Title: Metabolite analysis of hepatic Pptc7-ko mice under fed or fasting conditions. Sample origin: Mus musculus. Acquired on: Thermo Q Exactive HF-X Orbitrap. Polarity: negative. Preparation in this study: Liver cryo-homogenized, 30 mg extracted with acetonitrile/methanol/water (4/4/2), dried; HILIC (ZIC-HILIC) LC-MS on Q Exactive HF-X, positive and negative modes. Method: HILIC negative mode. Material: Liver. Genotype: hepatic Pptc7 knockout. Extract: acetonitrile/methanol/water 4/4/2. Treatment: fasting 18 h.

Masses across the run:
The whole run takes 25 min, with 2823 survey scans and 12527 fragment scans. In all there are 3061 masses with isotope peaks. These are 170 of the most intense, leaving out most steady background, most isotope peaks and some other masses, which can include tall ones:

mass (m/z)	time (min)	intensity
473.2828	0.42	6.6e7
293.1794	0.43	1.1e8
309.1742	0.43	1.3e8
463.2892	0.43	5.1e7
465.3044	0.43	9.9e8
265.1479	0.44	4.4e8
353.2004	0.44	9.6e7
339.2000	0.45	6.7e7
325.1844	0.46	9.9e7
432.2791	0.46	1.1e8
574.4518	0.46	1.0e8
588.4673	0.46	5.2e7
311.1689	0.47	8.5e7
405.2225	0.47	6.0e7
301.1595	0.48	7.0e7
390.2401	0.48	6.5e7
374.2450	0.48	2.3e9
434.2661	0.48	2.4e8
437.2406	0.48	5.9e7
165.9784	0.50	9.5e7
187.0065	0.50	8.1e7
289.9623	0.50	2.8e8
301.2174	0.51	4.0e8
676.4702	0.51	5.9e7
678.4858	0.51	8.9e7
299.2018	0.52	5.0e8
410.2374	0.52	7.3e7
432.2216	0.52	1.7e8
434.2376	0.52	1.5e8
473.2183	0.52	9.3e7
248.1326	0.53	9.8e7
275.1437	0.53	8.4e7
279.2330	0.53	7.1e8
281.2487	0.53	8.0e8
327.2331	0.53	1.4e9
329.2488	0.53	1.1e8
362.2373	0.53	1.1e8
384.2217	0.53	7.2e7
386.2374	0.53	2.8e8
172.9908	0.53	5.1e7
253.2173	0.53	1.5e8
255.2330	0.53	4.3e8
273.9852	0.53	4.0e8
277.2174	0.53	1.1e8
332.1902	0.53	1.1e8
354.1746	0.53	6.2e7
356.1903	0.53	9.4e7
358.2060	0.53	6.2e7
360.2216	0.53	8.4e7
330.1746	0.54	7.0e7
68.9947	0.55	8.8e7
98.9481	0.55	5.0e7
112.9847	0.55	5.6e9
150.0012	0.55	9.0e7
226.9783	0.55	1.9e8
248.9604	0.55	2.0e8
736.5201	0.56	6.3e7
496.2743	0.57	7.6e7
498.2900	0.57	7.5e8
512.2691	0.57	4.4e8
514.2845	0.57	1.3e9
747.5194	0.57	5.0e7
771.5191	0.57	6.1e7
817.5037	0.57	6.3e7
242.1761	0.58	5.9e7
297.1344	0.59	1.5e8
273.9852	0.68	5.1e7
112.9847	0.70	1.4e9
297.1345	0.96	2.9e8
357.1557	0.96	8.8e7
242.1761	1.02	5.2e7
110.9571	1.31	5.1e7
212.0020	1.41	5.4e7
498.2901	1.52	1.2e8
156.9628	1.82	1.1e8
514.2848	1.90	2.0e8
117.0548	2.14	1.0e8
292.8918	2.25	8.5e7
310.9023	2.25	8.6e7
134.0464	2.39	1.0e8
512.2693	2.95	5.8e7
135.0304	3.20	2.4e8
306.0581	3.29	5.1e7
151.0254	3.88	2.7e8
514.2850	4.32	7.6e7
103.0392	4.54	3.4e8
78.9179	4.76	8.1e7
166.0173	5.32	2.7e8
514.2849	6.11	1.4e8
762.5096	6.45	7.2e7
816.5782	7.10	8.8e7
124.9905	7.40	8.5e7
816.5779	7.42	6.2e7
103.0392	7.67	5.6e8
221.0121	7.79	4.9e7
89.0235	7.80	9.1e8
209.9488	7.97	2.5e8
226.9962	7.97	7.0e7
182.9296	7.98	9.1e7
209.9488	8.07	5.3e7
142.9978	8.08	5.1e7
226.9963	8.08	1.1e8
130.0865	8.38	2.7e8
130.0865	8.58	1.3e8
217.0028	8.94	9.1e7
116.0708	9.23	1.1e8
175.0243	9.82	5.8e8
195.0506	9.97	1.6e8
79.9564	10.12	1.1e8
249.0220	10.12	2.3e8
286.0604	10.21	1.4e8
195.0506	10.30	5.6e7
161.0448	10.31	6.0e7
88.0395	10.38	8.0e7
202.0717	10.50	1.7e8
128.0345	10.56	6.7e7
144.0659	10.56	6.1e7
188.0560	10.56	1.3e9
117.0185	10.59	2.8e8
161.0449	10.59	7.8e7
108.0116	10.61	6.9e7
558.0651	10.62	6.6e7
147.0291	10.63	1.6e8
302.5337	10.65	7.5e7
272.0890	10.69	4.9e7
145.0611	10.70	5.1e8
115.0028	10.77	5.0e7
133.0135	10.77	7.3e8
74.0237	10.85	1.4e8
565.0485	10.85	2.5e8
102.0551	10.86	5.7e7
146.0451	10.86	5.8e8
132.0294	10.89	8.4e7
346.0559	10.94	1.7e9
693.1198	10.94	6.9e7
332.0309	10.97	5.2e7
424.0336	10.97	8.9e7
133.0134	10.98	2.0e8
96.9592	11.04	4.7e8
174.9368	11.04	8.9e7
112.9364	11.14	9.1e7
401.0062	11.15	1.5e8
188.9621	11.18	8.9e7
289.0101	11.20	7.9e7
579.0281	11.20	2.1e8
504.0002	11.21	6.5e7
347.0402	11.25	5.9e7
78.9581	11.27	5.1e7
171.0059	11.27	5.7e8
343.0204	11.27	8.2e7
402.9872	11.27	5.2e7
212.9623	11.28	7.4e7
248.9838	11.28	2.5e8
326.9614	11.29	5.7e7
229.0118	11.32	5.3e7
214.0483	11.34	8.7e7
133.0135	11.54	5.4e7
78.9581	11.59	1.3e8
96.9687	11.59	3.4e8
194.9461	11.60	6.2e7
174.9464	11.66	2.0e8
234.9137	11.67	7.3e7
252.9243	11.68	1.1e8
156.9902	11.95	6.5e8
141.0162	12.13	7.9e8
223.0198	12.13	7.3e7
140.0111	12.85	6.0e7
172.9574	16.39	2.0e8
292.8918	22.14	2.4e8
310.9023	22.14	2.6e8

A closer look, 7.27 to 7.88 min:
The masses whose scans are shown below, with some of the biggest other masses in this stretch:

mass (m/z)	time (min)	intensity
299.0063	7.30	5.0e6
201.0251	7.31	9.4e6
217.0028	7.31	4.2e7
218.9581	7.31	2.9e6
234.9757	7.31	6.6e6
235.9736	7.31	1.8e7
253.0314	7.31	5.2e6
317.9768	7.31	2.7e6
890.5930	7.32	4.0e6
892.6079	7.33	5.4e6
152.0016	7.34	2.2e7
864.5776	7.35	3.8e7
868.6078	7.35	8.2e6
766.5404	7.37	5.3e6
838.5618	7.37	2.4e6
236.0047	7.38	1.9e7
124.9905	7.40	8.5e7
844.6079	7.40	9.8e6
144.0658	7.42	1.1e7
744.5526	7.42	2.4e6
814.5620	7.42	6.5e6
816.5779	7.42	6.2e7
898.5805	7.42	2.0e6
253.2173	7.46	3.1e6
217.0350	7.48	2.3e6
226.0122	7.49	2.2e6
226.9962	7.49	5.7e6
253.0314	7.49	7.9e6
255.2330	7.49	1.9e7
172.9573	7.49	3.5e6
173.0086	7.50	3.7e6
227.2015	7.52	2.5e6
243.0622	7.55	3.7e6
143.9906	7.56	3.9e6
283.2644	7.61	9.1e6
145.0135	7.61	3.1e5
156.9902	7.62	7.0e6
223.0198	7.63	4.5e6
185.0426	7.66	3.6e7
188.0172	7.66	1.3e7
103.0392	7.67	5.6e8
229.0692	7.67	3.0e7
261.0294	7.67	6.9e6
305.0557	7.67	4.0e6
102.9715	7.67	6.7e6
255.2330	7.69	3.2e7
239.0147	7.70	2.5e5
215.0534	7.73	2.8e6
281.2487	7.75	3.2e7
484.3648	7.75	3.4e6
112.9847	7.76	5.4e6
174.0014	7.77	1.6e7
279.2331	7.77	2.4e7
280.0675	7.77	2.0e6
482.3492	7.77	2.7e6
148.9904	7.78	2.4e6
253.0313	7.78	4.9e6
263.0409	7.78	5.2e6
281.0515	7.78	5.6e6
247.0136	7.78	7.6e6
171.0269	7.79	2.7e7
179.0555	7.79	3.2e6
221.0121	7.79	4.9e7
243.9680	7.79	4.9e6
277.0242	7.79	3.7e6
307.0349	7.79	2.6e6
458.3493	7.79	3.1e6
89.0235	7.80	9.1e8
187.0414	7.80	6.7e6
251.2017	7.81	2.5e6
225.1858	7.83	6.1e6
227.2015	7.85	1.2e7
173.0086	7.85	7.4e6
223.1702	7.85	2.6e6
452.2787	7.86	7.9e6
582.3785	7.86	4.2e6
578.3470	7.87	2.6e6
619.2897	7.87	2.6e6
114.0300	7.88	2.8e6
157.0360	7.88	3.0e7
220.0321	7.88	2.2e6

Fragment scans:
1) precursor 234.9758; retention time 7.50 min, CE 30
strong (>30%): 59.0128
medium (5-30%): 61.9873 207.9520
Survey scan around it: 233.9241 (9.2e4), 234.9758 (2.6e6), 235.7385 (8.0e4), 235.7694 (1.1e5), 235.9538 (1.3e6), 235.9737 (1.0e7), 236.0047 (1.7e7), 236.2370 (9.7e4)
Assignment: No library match. Formula candidates: C6H4ClN2O6-, score 0.20.

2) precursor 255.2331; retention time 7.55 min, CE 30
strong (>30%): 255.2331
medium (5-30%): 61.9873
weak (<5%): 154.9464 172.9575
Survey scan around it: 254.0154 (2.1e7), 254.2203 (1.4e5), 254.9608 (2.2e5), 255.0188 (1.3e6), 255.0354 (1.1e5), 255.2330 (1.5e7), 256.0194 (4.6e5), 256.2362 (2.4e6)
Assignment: Composition C16H31O2-; not identified further.

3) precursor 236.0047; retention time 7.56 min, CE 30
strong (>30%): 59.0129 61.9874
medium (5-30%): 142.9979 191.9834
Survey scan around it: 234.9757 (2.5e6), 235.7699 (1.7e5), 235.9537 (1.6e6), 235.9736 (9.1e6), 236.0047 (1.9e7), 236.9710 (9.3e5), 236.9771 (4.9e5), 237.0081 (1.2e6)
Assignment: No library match. Formula candidates: C6H6NO9-, score 0.81; C7H10NO4S2-, score 0.19. Under C6H6NO9-: peaks explained: 142.9979 C5H3O5-, 59.0129 C2H3O2-.

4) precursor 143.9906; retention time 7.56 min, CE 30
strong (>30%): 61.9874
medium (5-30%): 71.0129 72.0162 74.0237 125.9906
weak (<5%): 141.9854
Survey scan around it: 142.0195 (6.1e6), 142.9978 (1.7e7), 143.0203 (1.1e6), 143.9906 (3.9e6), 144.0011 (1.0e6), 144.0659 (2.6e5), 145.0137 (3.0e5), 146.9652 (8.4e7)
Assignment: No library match. No confident formula.

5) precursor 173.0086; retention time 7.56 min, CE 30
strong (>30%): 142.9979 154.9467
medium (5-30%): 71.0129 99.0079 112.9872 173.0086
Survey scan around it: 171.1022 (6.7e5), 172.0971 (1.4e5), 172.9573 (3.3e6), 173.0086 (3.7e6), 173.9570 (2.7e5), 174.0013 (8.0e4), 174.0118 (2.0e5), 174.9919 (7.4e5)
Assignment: Composition C6H5O6-; not identified further. Much of the strong signal is not assigned to this ion.

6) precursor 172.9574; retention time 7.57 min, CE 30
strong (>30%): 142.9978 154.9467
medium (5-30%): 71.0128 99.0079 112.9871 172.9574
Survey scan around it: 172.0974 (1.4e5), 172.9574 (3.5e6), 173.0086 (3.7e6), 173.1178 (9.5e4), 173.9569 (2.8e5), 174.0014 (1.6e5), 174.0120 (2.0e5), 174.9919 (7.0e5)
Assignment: Likely inorganic or metal-containing ion. The spectrum may be mixed.

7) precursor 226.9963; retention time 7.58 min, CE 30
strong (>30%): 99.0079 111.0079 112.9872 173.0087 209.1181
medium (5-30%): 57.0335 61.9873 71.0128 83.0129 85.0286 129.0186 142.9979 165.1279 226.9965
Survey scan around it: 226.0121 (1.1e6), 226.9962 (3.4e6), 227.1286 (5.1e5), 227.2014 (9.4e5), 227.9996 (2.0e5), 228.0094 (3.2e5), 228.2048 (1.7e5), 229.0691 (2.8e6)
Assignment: Ion C6H8ClO7-, likely [M-H]- of C6H9ClO7; structure open.
Peak formulas, by exact mass: m/z 57.0335 C3H5O-; m/z 71.0128 C3H3O2-; m/z 83.0129 C4H3O2-; m/z 85.0286 C4H5O2-; m/z 99.0079 C4H3O3-; m/z 111.0079 C5H3O3-; m/z 112.9872 C4HO4-; m/z 129.0186 C5H5O4- loss of CH3ClO3; m/z 142.9979 C5H3O5-; m/z 173.0087 C6H5O6-; m/z 226.9965 C6H8ClO7- (precursor)
Chance of each structure: O=C1OC(C(O)CO)C2(O)OC12O as [M+Cl]-, p=0.08; 5-[(1S)-1,2-dihydroxyethyl]-4-hydroperoxyoxolane-2,3-dione, O=C1OC(C(O)CO)C(OO)C1=O as [M+Cl]-, p=0.07; 5-[(1S)-1,2-dihydroxyethyl]-3,3-dihydroxyoxolane-2,4-dione, O=C1OC(C(O)CO)C(=O)C1(O)O as [M+Cl]-, p=0.06; O=C(O)C(O)C(O)C(Cl)C(O)C(=O)O as [M-H]- (in silico), p=0.04; none of these, p=0.75

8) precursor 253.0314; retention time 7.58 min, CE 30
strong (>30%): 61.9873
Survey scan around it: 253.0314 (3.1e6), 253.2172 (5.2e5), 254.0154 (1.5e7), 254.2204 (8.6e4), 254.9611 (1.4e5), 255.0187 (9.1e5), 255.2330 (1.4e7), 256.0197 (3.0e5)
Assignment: Likely inorganic or metal-containing ion. A better scan would help confirm this.

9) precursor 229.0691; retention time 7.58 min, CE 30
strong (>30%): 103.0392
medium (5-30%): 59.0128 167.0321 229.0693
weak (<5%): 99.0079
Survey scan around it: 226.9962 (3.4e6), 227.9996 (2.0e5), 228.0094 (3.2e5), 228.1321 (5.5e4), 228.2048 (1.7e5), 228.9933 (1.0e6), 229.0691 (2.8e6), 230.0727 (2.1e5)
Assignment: Ion formula probably C8H14NaO6-. Another ion of the same compound would help confirm this.
Peak formulas, by exact mass: m/z 59.0128 C2H3O2-; m/z 99.0079 C4H3O3-; m/z 103.0392 C4H7O3-; m/z 167.0321 C6H8NaO4- loss of C2H6O2; m/z 229.0693 C8H14NaO6- (precursor)

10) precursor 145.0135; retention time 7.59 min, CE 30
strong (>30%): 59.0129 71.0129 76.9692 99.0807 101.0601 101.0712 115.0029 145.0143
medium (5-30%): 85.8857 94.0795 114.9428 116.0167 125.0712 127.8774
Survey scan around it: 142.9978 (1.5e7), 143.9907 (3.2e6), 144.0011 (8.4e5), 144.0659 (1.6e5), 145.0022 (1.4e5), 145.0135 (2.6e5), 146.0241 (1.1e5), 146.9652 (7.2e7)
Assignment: Ion formula probably C5H5O5-. The spectrum may be mixed.

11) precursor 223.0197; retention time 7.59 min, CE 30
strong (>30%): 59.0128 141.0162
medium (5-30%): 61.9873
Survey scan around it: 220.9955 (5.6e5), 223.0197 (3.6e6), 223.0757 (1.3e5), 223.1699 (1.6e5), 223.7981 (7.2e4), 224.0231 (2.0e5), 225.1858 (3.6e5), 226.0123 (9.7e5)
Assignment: Probably not a sample metabolite as such: salt cluster ion, C6H9O6Na2-.

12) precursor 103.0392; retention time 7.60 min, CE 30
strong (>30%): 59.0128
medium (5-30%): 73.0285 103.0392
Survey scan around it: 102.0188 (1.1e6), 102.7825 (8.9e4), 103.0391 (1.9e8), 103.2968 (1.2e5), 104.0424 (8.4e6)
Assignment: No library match. No confident formula.

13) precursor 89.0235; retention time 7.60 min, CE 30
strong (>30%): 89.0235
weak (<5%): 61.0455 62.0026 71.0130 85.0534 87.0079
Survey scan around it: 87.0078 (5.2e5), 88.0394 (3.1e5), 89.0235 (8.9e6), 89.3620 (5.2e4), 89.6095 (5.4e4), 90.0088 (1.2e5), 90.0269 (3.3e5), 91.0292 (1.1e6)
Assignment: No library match. No confident formula. Mass differences fit H2O to 71.0130.

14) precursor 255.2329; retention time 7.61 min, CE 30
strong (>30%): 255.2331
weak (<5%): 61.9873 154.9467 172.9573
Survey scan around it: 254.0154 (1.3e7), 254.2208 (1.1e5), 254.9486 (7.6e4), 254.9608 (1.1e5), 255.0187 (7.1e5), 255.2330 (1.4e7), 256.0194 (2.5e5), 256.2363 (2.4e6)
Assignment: Composition C16H31O2-; not identified further.

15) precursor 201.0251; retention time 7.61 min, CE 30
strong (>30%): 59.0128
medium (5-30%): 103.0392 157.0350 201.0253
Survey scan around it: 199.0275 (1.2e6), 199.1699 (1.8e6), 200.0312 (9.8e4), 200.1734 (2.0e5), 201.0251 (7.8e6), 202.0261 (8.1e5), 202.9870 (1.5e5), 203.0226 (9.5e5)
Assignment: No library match. Formula candidates: C5H13O4S2-, score 0.11. Mass differences fit CO2 to 157.0350.

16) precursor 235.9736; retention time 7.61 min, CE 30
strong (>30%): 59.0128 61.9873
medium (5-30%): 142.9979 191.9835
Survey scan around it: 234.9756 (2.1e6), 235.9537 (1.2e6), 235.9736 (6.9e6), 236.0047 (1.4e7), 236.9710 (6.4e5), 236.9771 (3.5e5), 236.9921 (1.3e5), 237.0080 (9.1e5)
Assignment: Probably not a sample metabolite as such: salt cluster ion, C4H8NO6PK-. The spectrum may be mixed.

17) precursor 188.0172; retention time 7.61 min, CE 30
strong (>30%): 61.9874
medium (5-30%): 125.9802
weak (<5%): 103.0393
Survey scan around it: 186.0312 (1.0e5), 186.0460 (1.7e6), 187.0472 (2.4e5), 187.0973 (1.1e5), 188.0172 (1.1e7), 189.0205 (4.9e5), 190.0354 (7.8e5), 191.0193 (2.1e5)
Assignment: Likely inorganic or metal-containing ion. A better scan would help confirm this.

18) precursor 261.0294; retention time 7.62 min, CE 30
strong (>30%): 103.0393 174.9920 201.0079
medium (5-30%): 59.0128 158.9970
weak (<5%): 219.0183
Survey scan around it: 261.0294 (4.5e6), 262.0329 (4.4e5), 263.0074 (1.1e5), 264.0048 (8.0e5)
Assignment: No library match. Formula candidates: C7H9N4O5S-, score 0.22. Mass differences fit C2H4O2 to 201.0079.

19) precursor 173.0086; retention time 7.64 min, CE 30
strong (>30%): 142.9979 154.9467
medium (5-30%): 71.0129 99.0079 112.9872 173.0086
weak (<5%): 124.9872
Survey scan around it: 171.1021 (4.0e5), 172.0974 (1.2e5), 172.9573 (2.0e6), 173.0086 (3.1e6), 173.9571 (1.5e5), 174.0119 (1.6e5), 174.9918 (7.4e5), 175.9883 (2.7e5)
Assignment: Composition C6H5O6-; not identified further. Much of the strong signal is not assigned to this ion.

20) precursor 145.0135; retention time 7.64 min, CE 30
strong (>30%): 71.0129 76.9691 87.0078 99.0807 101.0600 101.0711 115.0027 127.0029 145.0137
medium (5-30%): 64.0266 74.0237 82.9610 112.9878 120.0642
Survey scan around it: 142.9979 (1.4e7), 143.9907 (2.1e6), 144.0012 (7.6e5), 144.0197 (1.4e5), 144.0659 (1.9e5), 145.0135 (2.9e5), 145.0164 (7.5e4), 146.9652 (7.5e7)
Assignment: Ion formula probably C5H5O5-. The spectrum may be mixed.

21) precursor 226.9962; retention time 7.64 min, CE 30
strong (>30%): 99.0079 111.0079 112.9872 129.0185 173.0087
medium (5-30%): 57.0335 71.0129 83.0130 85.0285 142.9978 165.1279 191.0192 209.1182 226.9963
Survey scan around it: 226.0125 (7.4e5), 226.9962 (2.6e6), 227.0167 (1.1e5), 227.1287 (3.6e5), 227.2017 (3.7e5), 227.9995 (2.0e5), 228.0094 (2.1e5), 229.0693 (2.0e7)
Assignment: Ion C6H8ClO7-, likely [M-H]- of C6H9ClO7; structure open.
Peak formulas, by exact mass: m/z 57.0335 C3H5O-; m/z 71.0129 C3H3O2-; m/z 83.0130 C4H3O2-; m/z 85.0285 C4H5O2-; m/z 99.0079 C4H3O3-; m/z 111.0079 C5H3O3-; m/z 112.9872 C4HO4-; m/z 129.0185 C5H5O4- loss of CH3ClO3; m/z 142.9978 C5H3O5-; m/z 173.0087 C6H5O6-; m/z 191.0192 C6H7O7- loss of HCl; m/z 226.9963 C6H8ClO7- (precursor)
Chance of each structure: O=C1OC(C(O)CO)C2(O)OC12O as [M+Cl]-, p=0.08; 5-[(1S)-1,2-dihydroxyethyl]-4-hydroperoxyoxolane-2,3-dione, O=C1OC(C(O)CO)C(OO)C1=O as [M+Cl]-, p=0.07; 5-[(1S)-1,2-dihydroxyethyl]-3,3-dihydroxyoxolane-2,4-dione, O=C1OC(C(O)CO)C(=O)C1(O)O as [M+Cl]-, p=0.06; O=C(O)C(O)C(O)C(Cl)C(O)C(=O)O as [M-H]- (in silico), p=0.04; none of these, p=0.75

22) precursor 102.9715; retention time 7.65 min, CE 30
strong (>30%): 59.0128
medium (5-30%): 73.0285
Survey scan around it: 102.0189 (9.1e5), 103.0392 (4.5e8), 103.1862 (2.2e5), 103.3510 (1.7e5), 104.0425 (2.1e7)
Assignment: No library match. No confident formula. The spectrum may be mixed.

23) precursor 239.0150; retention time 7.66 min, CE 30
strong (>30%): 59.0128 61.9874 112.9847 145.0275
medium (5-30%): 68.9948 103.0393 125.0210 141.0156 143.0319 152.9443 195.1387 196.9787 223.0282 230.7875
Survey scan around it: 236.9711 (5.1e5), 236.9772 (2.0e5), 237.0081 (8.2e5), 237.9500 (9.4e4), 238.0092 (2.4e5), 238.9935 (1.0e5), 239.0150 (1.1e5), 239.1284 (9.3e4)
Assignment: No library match. No confident formula. The spectrum may be mixed.

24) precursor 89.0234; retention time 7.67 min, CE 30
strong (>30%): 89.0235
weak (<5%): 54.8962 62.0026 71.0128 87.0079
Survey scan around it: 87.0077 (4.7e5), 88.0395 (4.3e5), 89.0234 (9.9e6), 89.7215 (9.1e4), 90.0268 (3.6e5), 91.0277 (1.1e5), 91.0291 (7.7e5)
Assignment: Ion C3H5O3-, likely [M-H]- of C3H6O3; structure open.

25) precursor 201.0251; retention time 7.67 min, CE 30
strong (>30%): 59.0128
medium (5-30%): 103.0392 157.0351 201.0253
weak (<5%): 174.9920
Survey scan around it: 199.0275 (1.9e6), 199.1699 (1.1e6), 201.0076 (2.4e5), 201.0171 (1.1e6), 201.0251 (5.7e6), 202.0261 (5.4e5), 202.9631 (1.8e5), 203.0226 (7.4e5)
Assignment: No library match. Formula candidates: C5H13O4S2-, score 0.11. Mass differences fit CO2 to 157.0351.

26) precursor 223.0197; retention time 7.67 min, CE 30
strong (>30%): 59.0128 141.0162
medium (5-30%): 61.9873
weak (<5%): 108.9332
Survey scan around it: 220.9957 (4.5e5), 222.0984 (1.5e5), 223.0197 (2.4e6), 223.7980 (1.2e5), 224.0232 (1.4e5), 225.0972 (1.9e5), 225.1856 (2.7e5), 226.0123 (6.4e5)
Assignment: Probably not a sample metabolite as such: salt cluster ion, C6H9O6Na2-.

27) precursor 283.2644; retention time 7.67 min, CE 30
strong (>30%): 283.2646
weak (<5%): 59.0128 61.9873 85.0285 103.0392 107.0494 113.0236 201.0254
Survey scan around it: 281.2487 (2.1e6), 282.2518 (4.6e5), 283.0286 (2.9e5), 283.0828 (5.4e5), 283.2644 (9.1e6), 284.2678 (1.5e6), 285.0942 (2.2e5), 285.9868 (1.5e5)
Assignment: Ion formula probably C18H35O2-.

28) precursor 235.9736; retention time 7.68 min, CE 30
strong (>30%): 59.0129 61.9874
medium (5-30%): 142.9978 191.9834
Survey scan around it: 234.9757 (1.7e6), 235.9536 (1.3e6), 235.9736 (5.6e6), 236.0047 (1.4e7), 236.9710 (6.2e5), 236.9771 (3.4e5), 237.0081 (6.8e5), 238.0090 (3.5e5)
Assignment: Probably not a sample metabolite as such: salt cluster ion, C4H8NO6PK-. The spectrum may be mixed.

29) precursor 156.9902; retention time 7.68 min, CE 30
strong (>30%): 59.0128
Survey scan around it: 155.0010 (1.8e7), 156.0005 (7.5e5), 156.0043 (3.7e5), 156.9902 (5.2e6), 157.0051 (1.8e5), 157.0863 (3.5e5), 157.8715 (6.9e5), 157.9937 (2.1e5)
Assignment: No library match. No confident formula. Mass differences fit H3PO4 to 59.0128.

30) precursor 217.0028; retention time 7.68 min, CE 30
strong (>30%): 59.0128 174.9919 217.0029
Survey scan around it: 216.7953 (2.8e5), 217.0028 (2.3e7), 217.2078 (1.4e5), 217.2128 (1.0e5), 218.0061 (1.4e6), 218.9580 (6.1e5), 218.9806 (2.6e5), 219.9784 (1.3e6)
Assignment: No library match. Formula candidates: C4H11O6P2-, score 0.18. Mass differences fit C2H2O to 174.9919.

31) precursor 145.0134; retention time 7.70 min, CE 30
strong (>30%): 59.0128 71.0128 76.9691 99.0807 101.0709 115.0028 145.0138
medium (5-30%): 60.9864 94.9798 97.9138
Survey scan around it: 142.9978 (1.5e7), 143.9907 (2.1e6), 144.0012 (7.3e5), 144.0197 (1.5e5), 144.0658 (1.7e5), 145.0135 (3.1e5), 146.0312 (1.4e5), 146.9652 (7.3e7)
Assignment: Ion formula probably C5H5O5-.

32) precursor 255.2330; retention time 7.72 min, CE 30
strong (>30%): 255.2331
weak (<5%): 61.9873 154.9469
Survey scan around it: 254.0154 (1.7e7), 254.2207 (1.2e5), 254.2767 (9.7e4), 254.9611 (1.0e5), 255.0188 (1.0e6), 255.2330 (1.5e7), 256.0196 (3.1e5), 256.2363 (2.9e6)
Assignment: Composition C16H31O2-; not identified further.

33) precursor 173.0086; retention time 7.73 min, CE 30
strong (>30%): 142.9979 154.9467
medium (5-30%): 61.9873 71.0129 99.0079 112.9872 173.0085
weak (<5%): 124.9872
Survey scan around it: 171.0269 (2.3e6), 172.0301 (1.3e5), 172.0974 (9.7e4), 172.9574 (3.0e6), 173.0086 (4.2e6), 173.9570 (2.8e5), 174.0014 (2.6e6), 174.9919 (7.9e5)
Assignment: Composition C6H5O6-; not identified further. Much of the strong signal is not assigned to this ion.

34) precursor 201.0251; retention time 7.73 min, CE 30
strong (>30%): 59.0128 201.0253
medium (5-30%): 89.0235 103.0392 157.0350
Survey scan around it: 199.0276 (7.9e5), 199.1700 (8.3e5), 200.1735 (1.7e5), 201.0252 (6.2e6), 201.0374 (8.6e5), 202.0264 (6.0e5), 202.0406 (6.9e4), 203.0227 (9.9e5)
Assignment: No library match. Formula candidates: C5H13O4S2-, score 0.31. Mass differences fit CO2 to 157.0350.

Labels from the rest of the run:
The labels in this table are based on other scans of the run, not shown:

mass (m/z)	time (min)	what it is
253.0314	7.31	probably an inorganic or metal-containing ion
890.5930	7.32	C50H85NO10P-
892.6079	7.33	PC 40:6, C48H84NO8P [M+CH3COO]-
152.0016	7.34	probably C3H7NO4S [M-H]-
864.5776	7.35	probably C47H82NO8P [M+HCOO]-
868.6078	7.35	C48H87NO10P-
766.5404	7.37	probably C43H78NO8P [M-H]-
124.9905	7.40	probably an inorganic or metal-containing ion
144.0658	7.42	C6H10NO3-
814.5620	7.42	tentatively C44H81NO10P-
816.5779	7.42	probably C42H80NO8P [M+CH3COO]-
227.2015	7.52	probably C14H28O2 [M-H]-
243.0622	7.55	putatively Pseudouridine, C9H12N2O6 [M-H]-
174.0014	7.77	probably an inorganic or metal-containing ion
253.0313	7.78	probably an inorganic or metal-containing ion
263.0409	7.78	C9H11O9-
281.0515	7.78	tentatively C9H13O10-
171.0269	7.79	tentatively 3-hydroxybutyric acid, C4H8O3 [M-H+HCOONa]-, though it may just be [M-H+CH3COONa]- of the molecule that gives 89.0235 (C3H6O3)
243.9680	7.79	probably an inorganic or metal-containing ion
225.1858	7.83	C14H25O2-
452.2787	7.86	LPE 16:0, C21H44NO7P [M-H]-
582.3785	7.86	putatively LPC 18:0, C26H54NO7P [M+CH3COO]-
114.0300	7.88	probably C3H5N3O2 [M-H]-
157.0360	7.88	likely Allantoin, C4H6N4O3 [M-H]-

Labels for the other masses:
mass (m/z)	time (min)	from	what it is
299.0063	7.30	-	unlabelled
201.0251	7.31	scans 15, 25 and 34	unlabelled
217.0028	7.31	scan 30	unlabelled
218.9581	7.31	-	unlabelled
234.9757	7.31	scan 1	unlabelled
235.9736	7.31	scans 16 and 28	probably a salt cluster ion
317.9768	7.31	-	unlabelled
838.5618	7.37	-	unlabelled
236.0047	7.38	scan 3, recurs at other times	unlabelled (perhaps background, or a peak's tail)
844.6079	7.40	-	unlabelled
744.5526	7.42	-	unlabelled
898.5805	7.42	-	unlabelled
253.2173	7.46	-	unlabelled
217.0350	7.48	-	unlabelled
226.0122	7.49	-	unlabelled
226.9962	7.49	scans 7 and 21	probably C6H9ClO7 [M-H]-
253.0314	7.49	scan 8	probably an inorganic or metal-containing ion
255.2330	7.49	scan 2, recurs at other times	probably C16H31O2- (perhaps background, or a peak's tail)
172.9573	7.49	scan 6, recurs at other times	probably an inorganic or metal-containing ion (perhaps background, or a peak's tail)
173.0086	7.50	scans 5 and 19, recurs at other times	probably C6H5O6- (the spectrum may be mixed) (perhaps background, or a peak's tail)
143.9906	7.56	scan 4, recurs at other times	unlabelled (perhaps background, or a peak's tail)
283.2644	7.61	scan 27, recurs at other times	tentatively C18H35O2- (perhaps background, or a peak's tail)
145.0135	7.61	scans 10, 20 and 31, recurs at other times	tentatively C5H5O5- (the spectrum may be mixed) (perhaps background, or a peak's tail)
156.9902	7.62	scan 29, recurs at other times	unlabelled (perhaps background, or a peak's tail)
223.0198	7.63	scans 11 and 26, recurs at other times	probably a salt cluster ion (perhaps background, or a peak's tail)
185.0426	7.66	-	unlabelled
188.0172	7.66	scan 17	probably an inorganic or metal-containing ion
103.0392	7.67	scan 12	unlabelled
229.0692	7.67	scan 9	tentatively C8H14NaO6-
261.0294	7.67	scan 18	unlabelled
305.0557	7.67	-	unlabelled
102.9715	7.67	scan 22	unlabelled
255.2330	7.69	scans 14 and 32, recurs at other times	probably C16H31O2- (perhaps background, or a peak's tail)
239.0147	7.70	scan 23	unlabelled
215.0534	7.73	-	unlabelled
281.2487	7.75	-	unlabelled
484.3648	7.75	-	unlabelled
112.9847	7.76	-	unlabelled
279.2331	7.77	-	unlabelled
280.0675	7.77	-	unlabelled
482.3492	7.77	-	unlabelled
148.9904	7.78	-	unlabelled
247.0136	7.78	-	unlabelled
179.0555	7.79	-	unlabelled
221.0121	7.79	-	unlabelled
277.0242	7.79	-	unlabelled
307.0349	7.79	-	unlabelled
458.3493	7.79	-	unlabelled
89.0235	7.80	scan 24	probably C3H6O3 [M-H]-
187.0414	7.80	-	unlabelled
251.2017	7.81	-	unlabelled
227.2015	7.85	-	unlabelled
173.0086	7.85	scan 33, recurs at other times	probably C6H5O6- (the spectrum may be mixed) (perhaps background, or a peak's tail)
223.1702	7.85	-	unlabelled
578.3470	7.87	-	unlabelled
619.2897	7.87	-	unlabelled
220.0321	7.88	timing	probably [M+NO3]- of the molecule that gives 157.0360 (likely Allantoin)

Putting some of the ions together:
- At 7.88 min, 2 masses probably come from one molecule, likely Allantoin (C4H6N4O3): 157.0360 [M-H]- and 220.0321 [M+NO3]-.